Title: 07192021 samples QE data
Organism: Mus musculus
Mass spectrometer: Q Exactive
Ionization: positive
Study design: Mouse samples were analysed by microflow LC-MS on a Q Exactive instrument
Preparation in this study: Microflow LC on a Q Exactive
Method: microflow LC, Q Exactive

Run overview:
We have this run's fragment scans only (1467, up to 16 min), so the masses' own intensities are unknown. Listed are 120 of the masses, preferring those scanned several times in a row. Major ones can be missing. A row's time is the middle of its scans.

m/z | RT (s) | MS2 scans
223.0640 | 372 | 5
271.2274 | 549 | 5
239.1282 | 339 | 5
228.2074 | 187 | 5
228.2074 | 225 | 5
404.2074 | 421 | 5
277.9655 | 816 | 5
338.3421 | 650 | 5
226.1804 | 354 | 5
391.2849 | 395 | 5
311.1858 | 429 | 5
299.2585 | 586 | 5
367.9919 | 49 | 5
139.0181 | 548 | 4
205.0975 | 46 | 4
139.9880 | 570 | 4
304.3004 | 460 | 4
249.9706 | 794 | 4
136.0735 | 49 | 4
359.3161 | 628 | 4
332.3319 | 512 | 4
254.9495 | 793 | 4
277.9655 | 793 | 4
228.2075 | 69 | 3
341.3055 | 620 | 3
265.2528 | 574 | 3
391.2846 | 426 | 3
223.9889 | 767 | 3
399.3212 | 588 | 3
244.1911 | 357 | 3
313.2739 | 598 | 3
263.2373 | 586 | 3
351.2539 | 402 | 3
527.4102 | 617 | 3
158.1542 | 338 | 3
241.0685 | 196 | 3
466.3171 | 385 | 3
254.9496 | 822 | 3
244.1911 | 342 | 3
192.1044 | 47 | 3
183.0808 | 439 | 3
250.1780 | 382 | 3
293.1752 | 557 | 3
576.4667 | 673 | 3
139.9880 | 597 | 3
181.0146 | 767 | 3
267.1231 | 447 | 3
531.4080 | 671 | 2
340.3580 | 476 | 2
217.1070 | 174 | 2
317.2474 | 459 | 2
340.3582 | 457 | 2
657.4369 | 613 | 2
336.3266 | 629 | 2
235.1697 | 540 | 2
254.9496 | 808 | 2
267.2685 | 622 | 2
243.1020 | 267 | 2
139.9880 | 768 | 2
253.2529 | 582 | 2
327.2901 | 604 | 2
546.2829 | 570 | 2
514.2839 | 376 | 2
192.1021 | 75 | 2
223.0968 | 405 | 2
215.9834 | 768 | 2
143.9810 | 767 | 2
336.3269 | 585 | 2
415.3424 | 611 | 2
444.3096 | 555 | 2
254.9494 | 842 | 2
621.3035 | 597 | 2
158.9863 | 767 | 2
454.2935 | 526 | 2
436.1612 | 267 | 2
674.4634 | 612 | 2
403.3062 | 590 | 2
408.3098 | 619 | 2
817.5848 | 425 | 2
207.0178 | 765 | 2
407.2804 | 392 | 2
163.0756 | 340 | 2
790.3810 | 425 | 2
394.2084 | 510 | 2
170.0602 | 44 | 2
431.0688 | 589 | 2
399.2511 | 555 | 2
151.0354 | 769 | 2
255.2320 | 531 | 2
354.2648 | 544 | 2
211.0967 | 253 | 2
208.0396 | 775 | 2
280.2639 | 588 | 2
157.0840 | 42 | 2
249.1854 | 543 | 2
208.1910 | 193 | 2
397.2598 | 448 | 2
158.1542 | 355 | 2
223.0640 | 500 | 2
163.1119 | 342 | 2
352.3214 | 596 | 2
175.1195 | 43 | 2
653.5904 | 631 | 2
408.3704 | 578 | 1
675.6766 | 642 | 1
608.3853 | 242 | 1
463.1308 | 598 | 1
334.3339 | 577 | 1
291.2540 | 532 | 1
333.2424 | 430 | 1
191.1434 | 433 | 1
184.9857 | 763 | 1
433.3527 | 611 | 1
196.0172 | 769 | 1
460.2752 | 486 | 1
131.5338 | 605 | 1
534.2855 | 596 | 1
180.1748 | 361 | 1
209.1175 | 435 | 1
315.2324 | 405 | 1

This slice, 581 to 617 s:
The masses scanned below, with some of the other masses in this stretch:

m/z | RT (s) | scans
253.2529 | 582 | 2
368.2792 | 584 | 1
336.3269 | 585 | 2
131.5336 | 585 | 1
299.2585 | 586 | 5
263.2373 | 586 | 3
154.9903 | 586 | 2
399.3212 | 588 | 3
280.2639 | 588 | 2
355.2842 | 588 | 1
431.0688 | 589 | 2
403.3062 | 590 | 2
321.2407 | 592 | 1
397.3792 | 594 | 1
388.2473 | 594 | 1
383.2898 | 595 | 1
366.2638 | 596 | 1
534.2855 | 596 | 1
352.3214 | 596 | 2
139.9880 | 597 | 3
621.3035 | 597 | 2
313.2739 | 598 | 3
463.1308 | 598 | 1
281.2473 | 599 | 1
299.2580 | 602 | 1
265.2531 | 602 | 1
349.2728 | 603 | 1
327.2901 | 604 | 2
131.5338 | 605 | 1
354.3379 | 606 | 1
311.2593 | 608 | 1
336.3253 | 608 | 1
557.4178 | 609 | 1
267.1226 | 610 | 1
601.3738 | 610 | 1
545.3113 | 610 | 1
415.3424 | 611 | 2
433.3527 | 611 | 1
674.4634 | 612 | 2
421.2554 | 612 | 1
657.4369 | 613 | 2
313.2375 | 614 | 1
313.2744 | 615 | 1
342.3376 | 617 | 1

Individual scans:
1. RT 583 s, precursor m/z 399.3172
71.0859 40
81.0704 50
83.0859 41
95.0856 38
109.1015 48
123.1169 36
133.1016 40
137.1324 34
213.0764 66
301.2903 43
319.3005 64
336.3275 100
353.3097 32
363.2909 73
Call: Unknown.

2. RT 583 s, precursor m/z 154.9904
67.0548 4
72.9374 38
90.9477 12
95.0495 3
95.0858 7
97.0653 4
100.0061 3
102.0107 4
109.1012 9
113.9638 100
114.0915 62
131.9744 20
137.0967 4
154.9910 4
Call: Likely iron adduct ion: FeC4H7N2O+. (p = 0.96)

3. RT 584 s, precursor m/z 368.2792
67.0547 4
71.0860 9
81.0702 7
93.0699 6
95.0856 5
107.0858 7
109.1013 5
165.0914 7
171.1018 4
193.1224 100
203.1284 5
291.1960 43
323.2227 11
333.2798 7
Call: Ion formula probably C21H38NO4+. (p = 0.64).
Peaks: 67.0547 C5H7+; 71.0860 C5H11+; 81.0702 C6H9+; 93.0699 C7H9+; 95.0856 C7H11+; 107.0858 C8H11+; 109.1013 C8H13+; 165.0914 C10H13O2+; 171.1018 C9H15O3+; 193.1224 C12H17O2+; 203.1284 C10H19O4+; 291.1960 C18H27O3+; 323.2227 C19H31O4+ (loss of C2H7N)

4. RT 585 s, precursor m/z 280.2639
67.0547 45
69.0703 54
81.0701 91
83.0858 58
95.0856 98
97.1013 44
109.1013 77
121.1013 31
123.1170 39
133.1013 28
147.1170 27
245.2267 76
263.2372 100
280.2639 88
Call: Tentatively the lipid FA 18:2 amide (C18H33NO, [M+H]+). (p = 0.66).
Peaks: 67.0547 C5H7+; 69.0703 C5H9+; 81.0701 C6H9+; 83.0858 C6H11+; 95.0856 C7H11+; 97.1013 C7H13+; 109.1013 C8H13+; 121.1013 C9H13+; 123.1170 C9H15+; 133.1013 C10H13+; 147.1170 C11H15+; 245.2267 C18H29+ (loss of H2O + NH3); 263.2372 C18H31O+ (loss of NH3); 280.2639 C18H34NO+ precursor

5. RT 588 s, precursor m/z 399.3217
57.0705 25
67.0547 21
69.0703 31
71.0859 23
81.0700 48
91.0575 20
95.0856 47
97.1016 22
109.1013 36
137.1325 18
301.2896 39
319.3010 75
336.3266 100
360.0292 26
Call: Candidate ion formulas, none certain: C22H43N2O4+, score 0.47.

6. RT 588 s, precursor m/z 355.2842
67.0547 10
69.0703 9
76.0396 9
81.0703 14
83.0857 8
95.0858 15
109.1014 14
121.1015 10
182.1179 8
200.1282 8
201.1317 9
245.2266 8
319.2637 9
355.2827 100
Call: Ion C21H39O4+, likely [M+H]+ of C21H38O4; structure open. (p = 0.90). Class: Fatty Acyls.
Peaks: 67.0547 C5H7+; 69.0703 C5H9+; 81.0703 C6H9+; 83.0857 C6H11+; 95.0858 C7H11+; 109.1014 C8H13+; 121.1015 C9H13+; 245.2266 C18H29+; 319.2637 C21H35O2+ (loss of 2 H2O); 355.2827 C21H39O4+ precursor

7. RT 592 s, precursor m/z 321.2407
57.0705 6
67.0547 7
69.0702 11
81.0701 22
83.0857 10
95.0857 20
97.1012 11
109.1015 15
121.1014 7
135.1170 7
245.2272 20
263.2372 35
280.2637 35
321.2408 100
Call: Ion C18H34NaO3+, likely [M+Na]+ of C18H34O3; structure open. (p = 0.75). Class: Fatty Acyls. This ion alone may not settle the call.
Peaks: 57.0705 C4H9+; 67.0547 C5H7+; 69.0702 C5H9+; 81.0701 C6H9+; 83.0857 C6H11+; 95.0857 C7H11+; 97.1012 C7H13+; 109.1015 C8H13+; 121.1014 C9H13+; 135.1170 C10H15+; 245.2272 C18H29+; 263.2372 C18H31O+; 321.2408 C18H34NaO3+ precursor

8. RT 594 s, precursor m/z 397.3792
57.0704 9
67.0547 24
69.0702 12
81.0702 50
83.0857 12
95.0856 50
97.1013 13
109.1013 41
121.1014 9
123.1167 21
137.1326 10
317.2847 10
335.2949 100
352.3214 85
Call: Ion formula probably C24H49N2O2+. This ion alone may not settle the call. (p = 0.69).
Peaks: 57.0704 C4H9+; 67.0547 C5H7+; 69.0702 C5H9+; 81.0702 C6H9+; 83.0857 C6H11+; 95.0856 C7H11+; 97.1013 C7H13+; 109.1013 C8H13+; 121.1014 C9H13+; 123.1167 C9H15+; 137.1326 C10H17+; 352.3214 C22H42NO2+ (loss of C2H7N)

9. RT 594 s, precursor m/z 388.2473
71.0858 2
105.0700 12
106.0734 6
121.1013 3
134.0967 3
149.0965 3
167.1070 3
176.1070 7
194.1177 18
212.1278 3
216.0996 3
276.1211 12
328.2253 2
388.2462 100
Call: Ion formula probably C21H35NNaO4+. (p = 0.59).
Peaks: 71.0858 C5H11+; 105.0700 C8H9+; 121.1013 C9H13+; 134.0967 C9H12N+; 149.0965 C10H13O+; 167.1070 C10H15O2+; 176.1070 C11H14NO+; 194.1177 C11H16NO2+; 212.1278 C11H18NO3+; 216.0996 C11H15NNaO2+; 276.1211 C13H19NNaO4+; 328.2253 C19H31NNaO2+ (loss of C2H4O2); 388.2462 C21H35NNaO4+ precursor

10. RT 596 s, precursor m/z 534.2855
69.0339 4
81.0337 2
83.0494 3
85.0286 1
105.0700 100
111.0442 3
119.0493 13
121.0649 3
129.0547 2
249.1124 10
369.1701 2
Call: Candidate ion formulas, none certain: C32H40NO6+, score 0.84. Assuming C32H40NO6+: peaks explained: 249.1124 C14H17O4+, 119.0493 C8H7O+, 105.0700 C8H9+.

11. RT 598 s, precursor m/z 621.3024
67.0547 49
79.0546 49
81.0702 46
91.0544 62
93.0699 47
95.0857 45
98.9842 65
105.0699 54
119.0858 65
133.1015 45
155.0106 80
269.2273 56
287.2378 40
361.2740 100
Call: Tentatively the lipid LPI 20:4 (C29H49O12P, [M+H]+). (p = 0.64).
Peaks: 67.0547 C5H7+; 79.0546 C6H7+; 81.0702 C6H9+; 91.0544 C7H7+; 93.0699 C7H9+; 95.0857 C7H11+; 98.9842 H4O4P+; 105.0699 C8H9+; 119.0858 C9H11+; 133.1015 C10H13+; 155.0106 C3H8O5P+; 269.2273 C20H29+; 287.2378 C20H31O+; 361.2740 C23H37O3+

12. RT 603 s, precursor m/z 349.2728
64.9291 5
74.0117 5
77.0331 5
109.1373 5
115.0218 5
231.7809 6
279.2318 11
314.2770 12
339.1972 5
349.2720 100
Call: Ion formula probably C20H38NaO3+. This ion alone may not settle the call.

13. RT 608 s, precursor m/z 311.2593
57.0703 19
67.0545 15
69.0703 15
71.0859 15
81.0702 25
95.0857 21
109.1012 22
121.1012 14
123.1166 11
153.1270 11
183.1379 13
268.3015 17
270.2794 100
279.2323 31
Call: Ion formula probably C19H35O3+. A better scan would help confirm this. (p = 0.85).
Peaks: 57.0703 C4H9+; 67.0545 C5H7+; 69.0703 C5H9+; 71.0859 C5H11+; 81.0702 C6H9+; 95.0857 C7H11+; 109.1012 C8H13+; 121.1012 C9H13+; 123.1166 C9H15+; 153.1270 C10H17O+; 183.1379 C11H19O2+; 279.2323 C18H31O2+ (loss of CH4O)

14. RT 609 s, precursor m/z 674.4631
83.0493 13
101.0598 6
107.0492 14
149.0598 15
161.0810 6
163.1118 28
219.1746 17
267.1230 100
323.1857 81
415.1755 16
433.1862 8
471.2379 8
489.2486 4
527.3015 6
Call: [M+NH4]+ of C39H60O8, probably CC(C)(C)c1cc(CCC(=O)OCC(CO)(CO)COC(=O)CCc2cc(C(C)(C)C)c(O)c(C(C)(C)C)c2)cc(C(C)(C)C)c1O. (p = 0.77). Class: Benzene and substituted derivatives.
Peaks: 83.0493 C5H7O+; 101.0598 C5H9O2+; 107.0492 C7H7O+ hydroxybenzyl; 149.0598 C9H9O2+; 161.0810 C7H13O4+; 163.1118 C11H15O+; 219.1746 C15H23O+ from *Cc1cc(C(C)(C)C)c(O)c(C(C)(C)C)c1; 267.1230 C14H19O5+; 323.1857 C18H27O5+; 433.1862 C23H29O8+; 489.2486 C27H37O8+
Possible structures for C39H60O8 [M+NH4]+ (probability): CC(C)(C)c1cc(CCC(=O)OCC(CO)(CO)COC(=O)CCc2cc(C(C)(C)C)c(O)c(C(C)(C)C)c2)cc(C(C)(C)C)c1O: 77%; other: 23%

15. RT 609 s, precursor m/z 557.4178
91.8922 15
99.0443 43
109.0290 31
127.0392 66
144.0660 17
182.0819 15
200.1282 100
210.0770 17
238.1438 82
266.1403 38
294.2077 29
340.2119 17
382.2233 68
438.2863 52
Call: Not annotated.

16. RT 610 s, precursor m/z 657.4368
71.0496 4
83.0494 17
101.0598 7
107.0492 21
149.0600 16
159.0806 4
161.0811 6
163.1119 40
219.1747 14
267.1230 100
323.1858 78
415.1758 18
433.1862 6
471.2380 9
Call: Comes out with scan 14, and together they fit one molecule, C39H60O8, as [M+NH4]+ there and [M+H]+ here. [M+H]+ of C39H60O8; best candidate, uncertain: CC(C)(C)c1cc(CCC(=O)OCC(CO)(CO)COC(=O)CCc2cc(C(C)(C)C)c(O)c(C(C)(C)C)c2)cc(C(C)(C)C)c1O. (p = 0.62).
Peaks: 71.0496 C4H7O+; 83.0494 C5H7O+; 101.0598 C5H9O2+; 107.0492 C7H7O+; 149.0600 C9H9O2+; 159.0806 C11H11O+; 161.0811 C7H13O4+; 163.1119 C11H15O+; 219.1747 C15H23O+; 267.1230 C14H19O5+; 323.1858 C18H27O5+; 415.1758 C23H27O7+; 433.1862 C23H29O8+; 471.2380 C27H35O7+
Possible structures for C39H60O8 [M+H]+ (probability): CC(C)(C)c1cc(CCC(=O)OCC(CO)(CO)COC(=O)CCc2cc(C(C)(C)C)c(O)c(C(C)(C)C)c2)cc(C(C)(C)C)c1O: 62%; CC(C)(C)c1cc(CCC(=O)OCC(C)(COC(=O)CCc2cc(C(C)(C)C)c(O)c(C(C)(C)C)c2)C(O)O)cc(C(C)(C)C)c1O: 7%; other: 31%

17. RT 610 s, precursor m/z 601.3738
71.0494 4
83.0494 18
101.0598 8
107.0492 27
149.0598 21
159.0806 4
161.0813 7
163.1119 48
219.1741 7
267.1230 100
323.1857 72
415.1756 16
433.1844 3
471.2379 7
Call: Ion formula probably C35H53O8+. (p = 0.63).
Peaks: 71.0494 C4H7O+; 83.0494 C5H7O+; 101.0598 C5H9O2+; 107.0492 C7H7O+; 149.0598 C9H9O2+; 159.0806 C11H11O+; 161.0813 C7H13O4+; 163.1119 C11H15O+; 219.1741 C15H23O+; 267.1230 C14H19O5+; 323.1857 C18H27O5+; 415.1756 C23H27O7+; 471.2379 C27H35O7+
Possible structures for C35H52O8 [M+H]+ (probability): CC(C)(C)c1cc(CCC(=O)OCC(CO)(CO)COC(=O)CCc2cc(C(C)(C)C)c(O)c(C(C)(C)C)c2)ccc1O (in silico): 16%; other: 84%

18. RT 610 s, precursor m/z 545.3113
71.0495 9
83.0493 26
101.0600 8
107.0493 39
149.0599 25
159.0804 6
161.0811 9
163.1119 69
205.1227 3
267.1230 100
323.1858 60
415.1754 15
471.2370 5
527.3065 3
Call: [M+H]+ of C31H44O8, probably CC(C)(C)c1cc(CCC(=O)OCC(CO)(CO)COC(=O)CCc2ccc(O)c(C(C)(C)C)c2)ccc1O. (p = 0.72). Class: Benzene and substituted derivatives.
Peaks: 71.0495 C4H7O+; 83.0493 C5H7O+; 101.0600 C5H9O2+; 107.0493 C7H7O+ hydroxybenzyl; 149.0599 C9H9O2+; 159.0804 C11H11O+; 161.0811 C7H13O4+; 163.1119 C11H15O+ from *Cc1ccc(O)c(C(C)(C)C)c1; 267.1230 C14H19O5+; 323.1858 C18H27O5+ from *CC(CO)(CO)COC(=O)CCc1ccc(O)c(C(C)(C)C)c1; 415.1754 C23H27O7+; 471.2370 C27H35O7+ (loss of C4H10O)
Possible structures for C31H44O8 [M+H]+ (probability): CC(C)(C)c1cc(CCC(=O)OCC(CO)(CO)COC(=O)CCc2ccc(O)c(C(C)(C)C)c2)ccc1O: 72%; other: 28%

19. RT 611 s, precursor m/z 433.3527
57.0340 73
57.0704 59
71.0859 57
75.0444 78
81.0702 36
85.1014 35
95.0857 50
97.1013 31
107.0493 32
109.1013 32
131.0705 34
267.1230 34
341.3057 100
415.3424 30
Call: Tentatively 3-(2,3-Dihydroxypropoxy)-2-hydroxypropyl stearate, CCCCCCCCCCCCCCCCCC(=O)OCC(O)COCC(O)CO or a related isomer (C24H48O6, [M+H]+). (p = 0.58). Class: Glycerolipids.
Peaks: 57.0340 C3H5O+; 57.0704 C4H9+; 71.0859 C5H11+; 75.0444 C3H7O2+; 81.0702 C6H9+; 85.1014 C6H13+; 95.0857 C7H11+; 97.1013 C7H13+; 107.0493 C7H7O+; 109.1013 C8H13+; 131.0705 C6H11O3+; 341.3057 C21H41O3+ (loss of C3H8O3); 415.3424 C24H47O5+ (loss of H2O)

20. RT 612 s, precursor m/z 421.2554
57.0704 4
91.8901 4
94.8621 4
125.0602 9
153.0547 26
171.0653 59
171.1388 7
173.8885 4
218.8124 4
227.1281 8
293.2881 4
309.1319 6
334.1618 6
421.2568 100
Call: Ion C22H38NaO6+, likely [M+Na]+ of C22H38O6; structure open. (p = 0.74).
Peaks: 57.0704 C4H9+; 125.0602 C7H9O2+; 153.0547 C8H9O3+; 171.0653 C8H11O4+; 171.1388 C10H19O2+; 227.1281 C12H19O4+; 309.1319 C14H22NaO6+; 421.2568 C22H38NaO6+ precursor

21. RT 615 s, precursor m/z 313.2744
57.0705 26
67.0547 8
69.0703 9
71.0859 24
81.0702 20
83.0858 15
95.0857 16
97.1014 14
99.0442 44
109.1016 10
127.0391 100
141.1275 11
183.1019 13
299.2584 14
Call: Composition C19H37O3+; not identified further. (p = 0.99).
Peaks: 57.0705 C4H9+; 67.0547 C5H7+; 69.0703 C5H9+; 71.0859 C5H11+; 81.0702 C6H9+; 83.0858 C6H11+; 95.0857 C7H11+; 97.1014 C7H13+; 99.0442 C5H7O2+; 109.1016 C8H13+; 141.1275 C9H17O+; 299.2584 C18H35O3+ (loss of CH2)

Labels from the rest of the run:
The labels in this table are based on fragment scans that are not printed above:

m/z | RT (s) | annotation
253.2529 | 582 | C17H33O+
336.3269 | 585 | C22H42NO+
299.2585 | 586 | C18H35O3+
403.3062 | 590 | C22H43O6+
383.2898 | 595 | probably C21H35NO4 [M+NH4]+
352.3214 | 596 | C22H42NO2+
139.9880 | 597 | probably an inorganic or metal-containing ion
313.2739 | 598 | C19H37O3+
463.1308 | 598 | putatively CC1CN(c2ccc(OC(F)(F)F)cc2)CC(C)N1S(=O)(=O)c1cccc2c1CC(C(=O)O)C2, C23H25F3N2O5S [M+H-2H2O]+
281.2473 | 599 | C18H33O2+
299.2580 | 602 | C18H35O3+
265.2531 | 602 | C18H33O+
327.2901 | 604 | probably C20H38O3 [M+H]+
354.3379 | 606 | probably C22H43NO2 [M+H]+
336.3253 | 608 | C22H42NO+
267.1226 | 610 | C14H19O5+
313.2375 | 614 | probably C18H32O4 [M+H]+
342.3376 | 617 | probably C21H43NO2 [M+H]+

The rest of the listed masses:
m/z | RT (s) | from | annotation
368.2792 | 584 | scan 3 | tentatively C21H38NO4+
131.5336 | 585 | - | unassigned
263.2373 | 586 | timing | probably [M+H-NH3]+ of the molecule that gives 280.2639 (tentatively FA 18:2 amide)
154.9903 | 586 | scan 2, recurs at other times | probably an iron adduct ion (perhaps background, or a peak's tail)
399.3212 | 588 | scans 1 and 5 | unassigned
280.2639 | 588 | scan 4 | tentatively FA 18:2 amide, C18H33NO [M+H]+
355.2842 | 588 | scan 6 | probably C21H38O4 [M+H]+
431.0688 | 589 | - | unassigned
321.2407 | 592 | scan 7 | probably C18H34O3 [M+Na]+
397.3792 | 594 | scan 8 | tentatively C24H49N2O2+
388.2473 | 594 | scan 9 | tentatively C21H35NNaO4+
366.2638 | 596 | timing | probably [M+H]+ of the molecule that gives 383.2898 (C21H35NO4)
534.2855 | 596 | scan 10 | unassigned
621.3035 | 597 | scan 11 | tentatively LPI 20:4, C29H49O12P [M+H]+
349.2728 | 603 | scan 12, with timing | probably [M+Na]+ of the molecule that gives 327.2901 (C20H38O3)
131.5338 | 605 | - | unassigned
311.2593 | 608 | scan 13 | tentatively C19H35O3+
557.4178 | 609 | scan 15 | unassigned
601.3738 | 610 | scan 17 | tentatively C35H53O8+
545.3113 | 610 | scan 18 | likely CC(C)(C)c1cc(CCC(=O)OCC(CO)(CO)COC(=O)CCc2ccc(O)c(C(C)(C)C)c2)ccc1O, C31H44O8 [M+H]+, usually a lab contaminant
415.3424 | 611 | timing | probably [M+H-H2O]+ of the molecule that gives 433.3527 (C24H48O6), usually a lab contaminant
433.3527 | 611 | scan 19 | tentatively 3-(2,3-Dihydroxypropoxy)-2-hydroxypropyl stearate or an isomer, C24H48O6 [M+H]+, usually a lab contaminant
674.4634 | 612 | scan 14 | likely CC(C)(C)c1cc(CCC(=O)OCC(CO)(CO)COC(=O)CCc2cc(C(C)(C)C)c(O)c(C(C)(C)C)c2)cc(C(C)(C)C)c1O, C39H60O8 [M+NH4]+, usually a lab contaminant
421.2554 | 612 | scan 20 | probably C22H38O6 [M+Na]+
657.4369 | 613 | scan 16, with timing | probably [M+H]+ of the molecule that gives 674.4634 (C39H60O8), usually a lab contaminant
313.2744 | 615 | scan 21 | C19H37O3+

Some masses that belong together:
- At 588 s, 2 masses probably come from one molecule, tentatively FA 18:2 amide (C18H33NO): 280.2639 [M+H]+ and 263.2373 [M+H-NH3]+.
- At 595 s, 2 masses probably come from one molecule, C21H35NO4: 383.2898 [M+NH4]+ and 366.2638 [M+H]+.
- At 604 s, 2 masses probably come from one molecule, C20H38O3: 327.2901 [M+H]+ and 349.2728 [M+Na]+.
- At 611 s, 2 masses probably come from one molecule, tentatively 3-(2,3-Dihydroxypropoxy)-2-hydroxypropyl stearate or an isomer (C24H48O6), usually a lab contaminant: 433.3527 [M+H]+ and 415.3424 [M+H-H2O]+.
- At 612 s, 2 masses probably come from one molecule, likely CC(C)(C)c1cc(CCC(=O)OCC(CO)(CO)COC(=O)CCc2cc(C(C)(C)C)c(O)c(C(C)(C)C)c2)cc(C(C)(C)C)c1O (C39H60O8), usually a lab contaminant: 674.4634 [M+NH4]+ and 657.4369 [M+H]+.